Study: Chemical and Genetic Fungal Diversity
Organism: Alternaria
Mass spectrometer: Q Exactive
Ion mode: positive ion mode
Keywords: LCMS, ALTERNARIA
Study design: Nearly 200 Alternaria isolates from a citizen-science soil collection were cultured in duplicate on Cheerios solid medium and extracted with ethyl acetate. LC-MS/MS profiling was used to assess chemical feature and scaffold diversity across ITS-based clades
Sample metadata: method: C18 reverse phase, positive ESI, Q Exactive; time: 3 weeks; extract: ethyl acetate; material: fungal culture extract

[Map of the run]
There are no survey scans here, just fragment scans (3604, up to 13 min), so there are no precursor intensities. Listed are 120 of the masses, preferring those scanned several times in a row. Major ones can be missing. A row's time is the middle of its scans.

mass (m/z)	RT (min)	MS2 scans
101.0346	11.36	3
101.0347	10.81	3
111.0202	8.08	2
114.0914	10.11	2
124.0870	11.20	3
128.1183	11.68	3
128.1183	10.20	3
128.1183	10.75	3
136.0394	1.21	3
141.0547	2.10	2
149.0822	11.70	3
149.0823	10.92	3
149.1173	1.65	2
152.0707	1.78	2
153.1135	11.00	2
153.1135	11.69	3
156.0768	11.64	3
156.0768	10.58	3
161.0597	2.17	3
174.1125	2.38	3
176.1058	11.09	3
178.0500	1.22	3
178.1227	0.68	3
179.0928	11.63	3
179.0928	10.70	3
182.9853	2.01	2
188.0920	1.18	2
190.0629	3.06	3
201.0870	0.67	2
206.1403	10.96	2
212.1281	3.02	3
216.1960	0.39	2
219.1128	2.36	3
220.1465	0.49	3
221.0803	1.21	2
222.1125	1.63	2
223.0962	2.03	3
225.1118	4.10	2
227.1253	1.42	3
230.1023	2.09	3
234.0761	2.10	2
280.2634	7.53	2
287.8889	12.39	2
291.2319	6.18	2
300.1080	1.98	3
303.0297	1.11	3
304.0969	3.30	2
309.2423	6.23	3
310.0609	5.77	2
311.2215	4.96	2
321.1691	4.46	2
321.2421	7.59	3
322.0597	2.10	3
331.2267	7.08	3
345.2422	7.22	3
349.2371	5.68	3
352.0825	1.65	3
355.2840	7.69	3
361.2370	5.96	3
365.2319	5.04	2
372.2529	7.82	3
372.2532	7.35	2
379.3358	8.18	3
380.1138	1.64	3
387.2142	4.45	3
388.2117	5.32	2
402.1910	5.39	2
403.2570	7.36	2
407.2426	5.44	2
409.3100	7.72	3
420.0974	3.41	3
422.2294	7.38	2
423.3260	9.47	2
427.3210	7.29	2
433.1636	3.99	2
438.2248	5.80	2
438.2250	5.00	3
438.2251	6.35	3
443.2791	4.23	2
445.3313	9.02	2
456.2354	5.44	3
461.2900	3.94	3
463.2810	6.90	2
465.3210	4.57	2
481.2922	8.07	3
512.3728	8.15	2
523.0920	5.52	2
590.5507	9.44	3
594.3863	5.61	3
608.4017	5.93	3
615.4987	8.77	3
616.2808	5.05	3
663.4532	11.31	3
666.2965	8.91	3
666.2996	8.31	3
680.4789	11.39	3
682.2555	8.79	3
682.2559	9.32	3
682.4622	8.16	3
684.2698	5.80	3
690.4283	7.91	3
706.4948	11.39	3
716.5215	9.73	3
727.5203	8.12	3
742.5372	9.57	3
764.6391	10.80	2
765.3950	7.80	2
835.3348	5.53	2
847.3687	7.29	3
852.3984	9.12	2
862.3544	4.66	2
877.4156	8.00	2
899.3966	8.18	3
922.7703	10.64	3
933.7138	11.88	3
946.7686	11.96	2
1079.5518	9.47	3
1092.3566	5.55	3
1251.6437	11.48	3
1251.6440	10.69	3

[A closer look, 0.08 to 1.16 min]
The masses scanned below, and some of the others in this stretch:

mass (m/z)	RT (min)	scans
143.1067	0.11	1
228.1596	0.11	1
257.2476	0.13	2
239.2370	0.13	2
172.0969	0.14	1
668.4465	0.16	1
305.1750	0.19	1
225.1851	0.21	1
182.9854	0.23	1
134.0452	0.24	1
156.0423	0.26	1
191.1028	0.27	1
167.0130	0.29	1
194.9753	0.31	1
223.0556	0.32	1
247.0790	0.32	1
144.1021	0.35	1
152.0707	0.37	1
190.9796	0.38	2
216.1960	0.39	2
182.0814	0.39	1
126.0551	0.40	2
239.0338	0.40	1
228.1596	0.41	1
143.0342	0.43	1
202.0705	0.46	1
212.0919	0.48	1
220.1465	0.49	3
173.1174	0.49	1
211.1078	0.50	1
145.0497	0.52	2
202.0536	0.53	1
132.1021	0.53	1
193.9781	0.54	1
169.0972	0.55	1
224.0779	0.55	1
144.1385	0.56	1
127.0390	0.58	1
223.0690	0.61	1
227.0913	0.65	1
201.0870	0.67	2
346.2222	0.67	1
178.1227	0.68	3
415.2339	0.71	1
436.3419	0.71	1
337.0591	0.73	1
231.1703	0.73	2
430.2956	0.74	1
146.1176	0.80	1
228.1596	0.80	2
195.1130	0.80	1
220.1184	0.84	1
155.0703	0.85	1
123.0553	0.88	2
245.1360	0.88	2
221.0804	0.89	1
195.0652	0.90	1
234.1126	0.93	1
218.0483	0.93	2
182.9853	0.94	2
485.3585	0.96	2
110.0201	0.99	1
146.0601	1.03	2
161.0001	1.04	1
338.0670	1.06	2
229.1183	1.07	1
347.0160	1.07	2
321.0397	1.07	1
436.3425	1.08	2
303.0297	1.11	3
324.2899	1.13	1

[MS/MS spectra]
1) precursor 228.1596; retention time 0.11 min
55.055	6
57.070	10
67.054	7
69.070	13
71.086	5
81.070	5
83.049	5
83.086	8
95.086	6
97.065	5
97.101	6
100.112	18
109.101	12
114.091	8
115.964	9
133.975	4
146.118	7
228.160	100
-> Tentative composition C12H22NO3+. A better scan would help confirm this. Confidence 0.80.
Assigned peaks:
  55.055 C4H7+
  57.070 C4H9+
  67.054 C5H7+
  69.070 C5H9+
  71.086 C5H11+
  81.070 C6H9+
  83.049 C5H7O+
  83.086 C6H11+
  95.086 C7H11+
  97.065 C6H9O+
  97.101 C7H13+
  100.112 C6H14N+
  109.101 C8H13+
  114.091 C6H12NO+
  146.118 C7H16NO2+ (C5H6O lost)
  228.160 C12H22NO3+ (precursor)

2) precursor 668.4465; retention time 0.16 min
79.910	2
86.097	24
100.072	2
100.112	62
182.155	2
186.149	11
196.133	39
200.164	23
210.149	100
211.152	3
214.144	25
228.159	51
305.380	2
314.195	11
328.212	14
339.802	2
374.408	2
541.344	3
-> Tentatively CCC(C)C1C(=O)OC(C(C)C)C(=O)N(C)C(CC(C)C)C(=O)OC(C(C)C)C(=O)N(C)C(C(C)C)C(=O)OC(C(C)C)C(=O)N1C or a related isomer (C35H61N3O9, [M+H]+). Confidence 0.53. Likely class: Peptidomimetics.
Assigned peaks:
  86.097 C5H12N+
  100.112 C6H14N+
  186.149 C10H20NO2+
  196.133 C11H18NO2+
  200.164 C11H22NO2+
  210.149 C12H20NO2+
  214.144 C11H20NO3+
  228.159 C12H22NO3+
  314.195 C16H28NO5+
  328.212 C17H30NO5+

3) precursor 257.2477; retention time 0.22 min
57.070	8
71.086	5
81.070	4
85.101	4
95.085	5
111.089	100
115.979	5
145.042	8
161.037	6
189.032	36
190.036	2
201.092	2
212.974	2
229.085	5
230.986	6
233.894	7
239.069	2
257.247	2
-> Tentative composition C16H33O2+. Much of the strong signal is not assigned to this ion.

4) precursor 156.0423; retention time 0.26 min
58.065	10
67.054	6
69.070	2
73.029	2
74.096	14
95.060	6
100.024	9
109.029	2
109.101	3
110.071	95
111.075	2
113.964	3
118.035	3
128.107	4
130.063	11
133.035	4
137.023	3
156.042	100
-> Tentative composition C3H11NO4P+. The call may need more than this one scan.

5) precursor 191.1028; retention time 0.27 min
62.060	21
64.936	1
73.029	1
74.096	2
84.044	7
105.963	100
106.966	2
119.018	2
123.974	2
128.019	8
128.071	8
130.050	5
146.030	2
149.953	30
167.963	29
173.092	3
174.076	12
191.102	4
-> Ion C7H15N2O4+, likely [M+H]+ of C7H14N2O4; structure open. Much of the strong signal is not assigned to this ion.

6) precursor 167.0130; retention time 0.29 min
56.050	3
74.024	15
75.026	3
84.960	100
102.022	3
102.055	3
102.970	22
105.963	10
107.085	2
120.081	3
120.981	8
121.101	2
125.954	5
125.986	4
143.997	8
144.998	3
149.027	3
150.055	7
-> Reads as calcium adduct ion (CaC5H7N2O2+). A better scan would help confirm this. Confidence 0.84.

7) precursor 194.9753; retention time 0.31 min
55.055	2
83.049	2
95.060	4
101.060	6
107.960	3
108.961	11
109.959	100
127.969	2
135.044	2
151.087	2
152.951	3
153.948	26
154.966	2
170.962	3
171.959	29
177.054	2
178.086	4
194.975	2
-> Reads as inorganic or metal-containing ion. Confidence 0.80.

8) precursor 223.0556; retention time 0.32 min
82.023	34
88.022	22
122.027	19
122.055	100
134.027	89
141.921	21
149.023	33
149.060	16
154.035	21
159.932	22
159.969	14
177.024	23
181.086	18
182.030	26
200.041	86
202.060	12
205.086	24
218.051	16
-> No confident formula. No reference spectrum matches.

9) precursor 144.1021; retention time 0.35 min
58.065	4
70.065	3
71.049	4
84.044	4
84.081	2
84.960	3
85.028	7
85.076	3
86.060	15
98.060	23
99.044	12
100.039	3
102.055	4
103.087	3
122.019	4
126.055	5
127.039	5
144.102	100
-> Tentative composition C7H14NO2+. Confidence 0.81.
Assigned peaks:
  58.065 C3H8N+ (C4H6O2 lost)
  70.065 C4H8N+ (C3H6O2 lost)
  71.049 C4H7O+ (C3H7NO lost)
  84.044 C4H6NO+ (C3H8O lost)
  84.081 C5H10N+ (C2H4O2 lost)
  85.028 C4H5O2+ (C3H9N lost)
  86.060 C4H8NO+ (C3H6O lost)
  98.060 C5H8NO+ (C2H6O lost)
  99.044 C5H7O2+ (C2H7N lost)
  100.039 C4H6NO2+ (C3H8 lost)
  102.055 C4H8NO2+ (C3H6 lost)
  144.102 C7H14NO2+ (precursor)

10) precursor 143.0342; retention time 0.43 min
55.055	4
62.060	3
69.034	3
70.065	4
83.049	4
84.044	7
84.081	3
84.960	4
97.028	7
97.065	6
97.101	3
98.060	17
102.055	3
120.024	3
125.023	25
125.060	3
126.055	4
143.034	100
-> Neutral losses: H2O to 125.023, CH2O2 to 97.028, C2H2O3 to 69.034. Low-mass fragments fit 125.023 C6H5O3+, 97.028 C5H5O2+, 83.049 C5H7O+, 69.034 C4H5O+, 55.055 C4H7+. No confident formula. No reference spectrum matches.

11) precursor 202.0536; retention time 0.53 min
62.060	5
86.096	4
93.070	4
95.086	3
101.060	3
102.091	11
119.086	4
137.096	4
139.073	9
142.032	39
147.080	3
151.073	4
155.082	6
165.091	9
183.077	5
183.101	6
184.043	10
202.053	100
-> Neutral losses: H2O to 184.043, C2H4O2 to 142.032. Candidate ion formulas, none certain: C8H12NO3S+ 0.60. The first would be C8H11NO3S as [M+H]+. Assuming C8H12NO3S+: fragment formulas: 184.043 C8H10NO2S+, 142.032 C6H8NOS+, 102.091 C5H12NO+, 101.060 C5H9O2+, 95.086 C7H11+, 93.070 C7H9+, 86.096 C5H12N+, 62.060 C2H8NO+. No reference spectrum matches.

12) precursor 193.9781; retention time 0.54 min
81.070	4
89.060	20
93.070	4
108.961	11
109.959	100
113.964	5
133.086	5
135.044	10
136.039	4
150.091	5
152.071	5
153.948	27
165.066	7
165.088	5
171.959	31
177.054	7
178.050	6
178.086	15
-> Reads as inorganic or metal-containing ion. A better scan would help confirm this. Confidence 0.78.

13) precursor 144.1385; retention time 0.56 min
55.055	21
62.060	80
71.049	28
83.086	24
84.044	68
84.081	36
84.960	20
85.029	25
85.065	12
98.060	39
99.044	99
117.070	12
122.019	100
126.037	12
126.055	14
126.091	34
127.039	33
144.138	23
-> Composition C8H18NO+; not identified further.

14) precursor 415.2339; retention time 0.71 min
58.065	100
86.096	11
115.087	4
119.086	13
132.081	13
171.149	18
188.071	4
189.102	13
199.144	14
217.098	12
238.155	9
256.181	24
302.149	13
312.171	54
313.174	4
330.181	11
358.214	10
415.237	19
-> [M+H]+, C22H30N4O4, N1CC(=O)N(C)C(C)C(=O)NC(CC(C)C)C(=O)N(C)C(=Cc2ccccc2)C1=O, Tentoxin [level 2] Isomers are not excluded. Belongs to Organic acids and derivatives > Carboxylic acids and derivatives.
Assigned peaks:
  58.065 C3H8N+
  86.096 C5H12N+
  115.087 C5H11N2O+
  132.081 C9H10N+
  171.149 C9H19N2O+
  188.071 C11H10NO2+
  189.102 C11H13N2O+
  199.144 C10H19N2O2+
  217.098 C12H13N2O2+
  238.155 C12H20N3O2+
  256.181 C16H22N3+
  302.149 C16H20N3O3+
  312.171 C18H22N3O2+
  330.181 C18H24N3O3+ (C4H7NO lost)
  415.237 C22H31N4O4+ (precursor)

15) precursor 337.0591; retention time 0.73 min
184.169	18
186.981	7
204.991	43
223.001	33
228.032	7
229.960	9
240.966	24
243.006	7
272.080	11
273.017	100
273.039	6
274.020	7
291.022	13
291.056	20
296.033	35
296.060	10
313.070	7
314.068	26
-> No confident formula. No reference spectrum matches.

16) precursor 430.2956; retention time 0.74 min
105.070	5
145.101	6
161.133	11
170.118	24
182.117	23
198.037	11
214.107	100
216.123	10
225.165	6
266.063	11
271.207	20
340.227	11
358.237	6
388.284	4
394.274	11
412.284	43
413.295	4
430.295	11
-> C26H39NO4, [M+H]+: CCC(C)c1c(O)c(C(=O)C2C3C(C)CC(C)CC3C=CC2C2(C)OC2C)c(O)n1C or an isomer (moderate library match).
Assigned peaks:
  105.070 C8H9+
  145.101 C11H13+
  161.133 C12H17+
  170.118 C9H16NO2+
  182.117 C10H16NO2+
  214.107 C10H16NO4+
  225.165 C17H21+
  340.227 C22H30NO2+ (C4H10O2 lost)
  358.237 C22H32NO3+ (C4H8O lost)
  388.284 C24H38NO3+ (C2H2O lost)
  394.274 C26H36NO2+ (2 H2O lost)
  412.284 C26H38NO3+ (H2O lost)
  430.295 C26H40NO4+ (precursor)

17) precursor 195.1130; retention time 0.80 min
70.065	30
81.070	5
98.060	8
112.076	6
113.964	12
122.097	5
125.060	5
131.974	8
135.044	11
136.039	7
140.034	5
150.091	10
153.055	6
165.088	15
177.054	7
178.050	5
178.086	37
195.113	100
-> Tentative composition C10H15N2O2+. Confidence 0.78.
Assigned peaks:
  70.065 C4H8N+
  81.070 C6H9+
  98.060 C5H8NO+ (C5H7NO lost)
  112.076 C6H10NO+ (C4H5NO lost)
  122.097 C8H12N+ (C2H3NO2 lost)
  125.060 C7H9O2+ (C3H6N2 lost)
  135.044 C8H7O2+ (C2H8N2 lost)
  136.039 C7H6NO2+ (C3H9N lost)
  150.091 C9H12NO+ (CH3NO lost)
  178.086 C10H12NO2+ (NH3 lost)
  195.113 C10H15N2O2+ (precursor)
Chance of each structure for C10H14N2O2 [M+H]+:
  O=C1C2CCCN2C(=O)C2CCCN12 0.22
  C=CCC1NC(=O)C2CCCN2C1=O 0.05
  something else 0.73

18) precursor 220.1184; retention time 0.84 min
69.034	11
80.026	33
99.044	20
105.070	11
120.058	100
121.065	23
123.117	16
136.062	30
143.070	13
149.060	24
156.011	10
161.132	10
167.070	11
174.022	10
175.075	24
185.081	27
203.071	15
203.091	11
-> Ion C9H18NO5+, likely [M+NH4]+ of C9H14O5; structure open. A better scan would help confirm this. Confidence 0.90.
Assigned peaks:
  69.034 C4H5O+
  80.026 C5H4O+•
  99.044 C5H7O2+
  105.070 C8H9+
  120.058 C8H8O+•
  121.065 C8H9O+
  143.070 C7H11O3+ (C2H7NO2 lost)
  149.060 C9H9O2+
  167.070 C9H11O3+ (2 H2O + NH3 lost)
  185.081 C9H13O4+ (H2O + NH3 lost)
  203.091 C9H15O5+ (NH3 lost)

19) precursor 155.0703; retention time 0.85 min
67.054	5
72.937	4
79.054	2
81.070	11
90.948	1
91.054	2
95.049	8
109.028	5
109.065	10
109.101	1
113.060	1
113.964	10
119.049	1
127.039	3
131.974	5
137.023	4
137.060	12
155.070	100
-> Ion C8H11O3+, likely [M+H]+ of C8H10O3; structure open. Confidence 0.76.
Assigned peaks:
  67.054 C5H7+ (C3H4O3 lost)
  79.054 C6H7+ (C2H4O3 lost)
  81.070 C6H9+ (C2H2O3 lost)
  91.054 C7H7+ (CH2O2 + H2O lost)
  95.049 C6H7O+ (C2H4O2 lost)
  109.028 C6H5O2+ (C2H6O lost)
  109.065 C7H9O+ (CH2O2 lost)
  113.060 C6H9O2+ (C2H2O lost)
  119.049 C8H7O+ (2 H2O lost)
  127.039 C6H7O3+ (C2H4 lost)
  137.060 C8H9O2+ (H2O lost)
  155.070 C8H11O3+ (precursor)

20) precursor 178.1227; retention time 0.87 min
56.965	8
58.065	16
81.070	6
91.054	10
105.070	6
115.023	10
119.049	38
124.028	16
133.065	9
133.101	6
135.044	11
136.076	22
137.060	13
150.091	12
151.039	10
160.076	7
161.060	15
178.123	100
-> Ion C11H16NO+, likely [M+H]+ of C11H15NO; structure open. Confidence 0.92.
Assigned peaks:
  58.065 C3H8N+
  81.070 C6H9+ (C5H7NO lost)
  91.054 C7H7+ (C4H9NO lost)
  105.070 C8H9+ (C3H7NO lost)
  119.049 C8H7O+ (C3H9N lost)
  133.065 C9H9O+ (C2H7N lost)
  133.101 C10H13+ (CH3NO lost)
  136.076 C8H10NO+ (C3H6 lost)
  150.091 C9H12NO+ (C2H4 lost)
  178.123 C11H16NO+ (precursor)
Chance of each structure:
  Deterenol, CC(C)NCC(O)c1ccc(O)cc1 as [M+H-H2O]+ 0.06
  N-propan-2-ylcyclohepta-1,3,6-triene-1-carboxamide, CC(C)NC(=O)C1=CC=CCC=C1 as [M+H]+ 0.04
  something else 0.90

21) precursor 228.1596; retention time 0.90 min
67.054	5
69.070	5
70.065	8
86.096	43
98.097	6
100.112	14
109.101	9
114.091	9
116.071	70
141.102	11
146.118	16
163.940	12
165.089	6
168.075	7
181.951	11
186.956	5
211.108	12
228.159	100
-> Ion C12H22NO3+, likely [M+H]+ of C12H21NO3; structure open. Confidence 0.82. Likely class: Carboxylic acids and derivatives.
Assigned peaks:
  67.054 C5H7+
  69.070 C5H9+
  70.065 C4H8N+
  86.096 C5H12N+
  98.097 C6H12N+
  100.112 C6H14N+
  109.101 C8H13+
  114.091 C6H12NO+
  116.071 C5H10NO2+
  146.118 C7H16NO2+ (C5H6O lost)
  228.159 C12H22NO3+ (precursor)

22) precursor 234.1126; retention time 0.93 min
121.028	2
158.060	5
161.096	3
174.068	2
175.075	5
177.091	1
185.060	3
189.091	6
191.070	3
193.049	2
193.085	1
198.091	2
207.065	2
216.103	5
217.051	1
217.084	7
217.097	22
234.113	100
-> Tentative composition C13H16NO3+. Confidence 0.65.
Assigned peaks:
  121.028 C7H5O2+
  158.060 C10H8NO+ (C3H8O2 lost)
  161.096 C11H13O+ (C2H3NO2 lost)
  175.075 C11H11O2+ (C2H5NO lost)
  177.091 C11H13O2+ (C2H3NO lost)
  185.060 C12H9O2+
  189.091 C12H13O2+ (CH3NO lost)
  191.070 C11H11O3+ (C2H5N lost)
  193.085 C11H13O3+ (C2H3N lost)
  198.091 C13H12NO+ (2 H2O lost)
  216.103 C13H14NO2+ (H2O lost)
  234.113 C13H16NO3+ (precursor)

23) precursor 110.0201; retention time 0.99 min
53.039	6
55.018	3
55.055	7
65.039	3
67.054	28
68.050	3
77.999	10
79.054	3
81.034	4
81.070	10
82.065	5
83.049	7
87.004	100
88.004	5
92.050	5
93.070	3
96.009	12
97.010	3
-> No confident formula. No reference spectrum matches.

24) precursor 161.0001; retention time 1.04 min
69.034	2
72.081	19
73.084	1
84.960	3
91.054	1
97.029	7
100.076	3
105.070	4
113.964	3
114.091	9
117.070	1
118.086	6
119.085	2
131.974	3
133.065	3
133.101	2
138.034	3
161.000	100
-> Low-mass fragments fit 97.029 C5H5O2+, 69.034 C4H5O+. No confident formula. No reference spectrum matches.

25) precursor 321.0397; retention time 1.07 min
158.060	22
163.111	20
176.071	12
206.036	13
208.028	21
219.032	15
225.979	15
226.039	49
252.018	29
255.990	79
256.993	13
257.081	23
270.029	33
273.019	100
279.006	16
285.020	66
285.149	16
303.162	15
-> Tentatively NC(=O)c1ccc(C(O)C(CO)NC(=O)C(Cl)Cl)cc1 or a related isomer (C12H14Cl2N2O4, [M+H]+). Confidence 0.51.
Assigned peaks:
  158.060 C10H8NO+
  163.111 C11H15O+
  176.071 C10H10NO2+
  206.036 C11H9ClNO+
  208.028 C8H12Cl2NO+
  219.032 C11H8ClN2O+
  226.039 C11H11ClO3+•
  273.019 C11H11Cl2N2O2+ (CH4O2 lost)
  279.006 C10H11Cl2NO4+•
  285.020 C12H11Cl2N2O2+ (2 H2O lost)
Chance of each structure for C12H14Cl2N2O4 [M+H]+:
  NC(=O)c1ccc(C(O)C(CO)NC(=O)C(Cl)Cl)cc1 0.41
  something else 0.59

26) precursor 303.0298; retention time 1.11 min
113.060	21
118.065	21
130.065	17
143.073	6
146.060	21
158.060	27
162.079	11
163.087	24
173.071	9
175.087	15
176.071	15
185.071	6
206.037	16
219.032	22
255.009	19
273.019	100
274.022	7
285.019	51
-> Elutes with scan 25, and together they fit one molecule, C12H14Cl2N2O4, as [M+H]+ there and [M+H-H2O]+ here. So this ion is probably C12H13Cl2N2O3+.
Assigned peaks:
  113.060 C6H9O2+
  118.065 C8H8N+
  130.065 C9H8N+
  146.060 C9H8NO+
  158.060 C10H8NO+
  162.079 C9H10N2O+•
  163.087 C9H11N2O+
  173.071 C10H9N2O+
  175.087 C10H11N2O+
  176.071 C10H10NO2+
  185.071 C11H9N2O+
  206.037 C11H9ClNO+ (CH4ClNO2 lost)
  219.032 C11H8ClN2O+
  255.009 C11H9Cl2N2O+ (CH4O2 lost)
  273.019 C11H11Cl2N2O2+ (CH2O lost)
  285.019 C12H11Cl2N2O2+ (H2O lost)

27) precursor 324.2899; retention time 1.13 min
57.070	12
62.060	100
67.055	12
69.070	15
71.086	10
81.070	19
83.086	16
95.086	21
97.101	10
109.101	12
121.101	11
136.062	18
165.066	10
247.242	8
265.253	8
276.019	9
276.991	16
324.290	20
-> Fragments are those of a N-acylethanolamine. Mass fits NAE 18:2, C20H37NO2, as [M+H]+. Double-bond position and branching are not determined.
Assigned peaks:
  57.070 C4H9+
  62.060 C2H8NO+
  67.055 C5H7+
  69.070 C5H9+
  71.086 C5H11+
  81.070 C6H9+
  83.086 C6H11+
  95.086 C7H11+
  97.101 C7H13+
  109.101 C8H13+
  121.101 C9H13+
  247.242 C18H31+ (C2H7NO2 lost)
  265.253 C18H33O+ (C2H5NO lost)
  324.290 C20H38NO2+ (precursor)

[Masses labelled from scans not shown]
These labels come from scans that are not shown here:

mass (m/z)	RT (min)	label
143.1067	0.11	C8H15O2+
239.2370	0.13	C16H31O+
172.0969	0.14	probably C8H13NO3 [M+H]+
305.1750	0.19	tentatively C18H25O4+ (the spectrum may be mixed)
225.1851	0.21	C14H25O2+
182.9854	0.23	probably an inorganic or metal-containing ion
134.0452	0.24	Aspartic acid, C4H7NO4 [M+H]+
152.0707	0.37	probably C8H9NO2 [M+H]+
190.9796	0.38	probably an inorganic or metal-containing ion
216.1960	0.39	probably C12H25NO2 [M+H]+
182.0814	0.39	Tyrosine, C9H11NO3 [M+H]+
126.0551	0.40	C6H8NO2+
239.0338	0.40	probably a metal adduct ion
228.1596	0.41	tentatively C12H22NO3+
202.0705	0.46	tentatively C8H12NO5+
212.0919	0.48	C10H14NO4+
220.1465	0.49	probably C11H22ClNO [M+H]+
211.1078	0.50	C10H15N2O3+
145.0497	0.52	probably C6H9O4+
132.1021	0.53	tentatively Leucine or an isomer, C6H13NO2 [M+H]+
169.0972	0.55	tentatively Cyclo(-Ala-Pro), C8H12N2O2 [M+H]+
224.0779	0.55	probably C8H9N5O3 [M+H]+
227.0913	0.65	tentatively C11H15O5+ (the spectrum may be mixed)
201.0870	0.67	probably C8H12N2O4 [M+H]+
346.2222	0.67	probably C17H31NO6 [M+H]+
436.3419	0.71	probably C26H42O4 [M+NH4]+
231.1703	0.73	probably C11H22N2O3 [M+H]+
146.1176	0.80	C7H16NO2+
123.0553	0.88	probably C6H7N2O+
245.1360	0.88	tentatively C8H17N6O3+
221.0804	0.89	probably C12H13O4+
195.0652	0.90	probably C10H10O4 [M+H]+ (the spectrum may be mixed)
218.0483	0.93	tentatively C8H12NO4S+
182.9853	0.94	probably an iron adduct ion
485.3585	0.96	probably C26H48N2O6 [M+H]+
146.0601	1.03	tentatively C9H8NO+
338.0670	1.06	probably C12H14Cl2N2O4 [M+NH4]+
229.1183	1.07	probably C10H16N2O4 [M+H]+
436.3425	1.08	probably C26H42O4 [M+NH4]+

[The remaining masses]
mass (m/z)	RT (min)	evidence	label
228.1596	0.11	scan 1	tentatively C12H22NO3+
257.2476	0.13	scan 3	tentatively C16H33O2+ (the spectrum may be mixed)
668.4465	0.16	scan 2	tentatively CCC(C)C1C(=O)OC(C(C)C)C(=O)N(C)C(CC(C)C)C(=O)OC(C(C)C)C(=O)N(C)C(C(C)C)C(=O)OC(C(C)C)C(=O)N1C or an isomer, C35H61N3O9 [M+H]+
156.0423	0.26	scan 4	tentatively C3H11NO4P+
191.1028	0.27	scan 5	probably C7H14N2O4 [M+H]+ (the spectrum may be mixed)
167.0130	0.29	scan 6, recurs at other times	probably a calcium adduct ion (perhaps background, or a peak's tail)
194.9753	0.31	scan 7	probably an inorganic or metal-containing ion
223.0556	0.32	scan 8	unknown
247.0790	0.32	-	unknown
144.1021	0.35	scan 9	tentatively C7H14NO2+
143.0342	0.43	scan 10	unknown
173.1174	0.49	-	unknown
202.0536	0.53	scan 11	unknown
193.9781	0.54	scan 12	probably an inorganic or metal-containing ion
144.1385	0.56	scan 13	probably C8H18NO+
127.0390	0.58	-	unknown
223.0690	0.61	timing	probably [M+Na]+ of the molecule that gives 201.0870 (C8H12N2O4)
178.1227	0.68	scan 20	probably C11H15NO [M+H]+
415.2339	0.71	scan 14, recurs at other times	putatively Tentoxin or an isomer, C22H30N4O4 [M+H]+ (perhaps background, or a peak's tail)
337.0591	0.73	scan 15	unknown
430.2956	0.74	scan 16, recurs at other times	tentatively CCC(C)c1c(O)c(C(=O)C2C3C(C)CC(C)CC3C=CC2C2(C)OC2C)c(O)n1C or an isomer, C26H39NO4 [M+H]+ (perhaps background, or a peak's tail)
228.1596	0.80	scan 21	probably C12H21NO3 [M+H]+
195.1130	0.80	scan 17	tentatively C10H15N2O2+
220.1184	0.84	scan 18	probably C9H14O5 [M+NH4]+
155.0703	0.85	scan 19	probably C8H10O3 [M+H]+
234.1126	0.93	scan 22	tentatively C13H16NO3+
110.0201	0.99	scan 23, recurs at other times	unknown (perhaps background, or a peak's tail)
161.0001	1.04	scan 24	unknown
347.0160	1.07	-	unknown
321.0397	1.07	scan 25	tentatively NC(=O)c1ccc(C(O)C(CO)NC(=O)C(Cl)Cl)cc1 or an isomer, C12H14Cl2N2O4 [M+H]+
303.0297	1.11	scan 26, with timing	probably [M+H-H2O]+ of the molecule that gives 321.0397 (tentatively NC(=O)c1ccc(C(O)C(CO)NC(=O)C(Cl)Cl)cc1 or an isomer)
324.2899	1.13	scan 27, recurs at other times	NAE 18:2, C20H37NO2 [M+H]+ (perhaps background, or a peak's tail)

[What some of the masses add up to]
- At 0.67 min, 2 masses probably come from one molecule, C8H12N2O4: 201.0870 [M+H]+ and 223.0690 [M+Na]+.
- At 1.07 min, 2 masses probably come from one molecule, tentatively NC(=O)c1ccc(C(O)C(CO)NC(=O)C(Cl)Cl)cc1 or an isomer (C12H14Cl2N2O4): 321.0397 [M+H]+ and 303.0297 [M+H-H2O]+.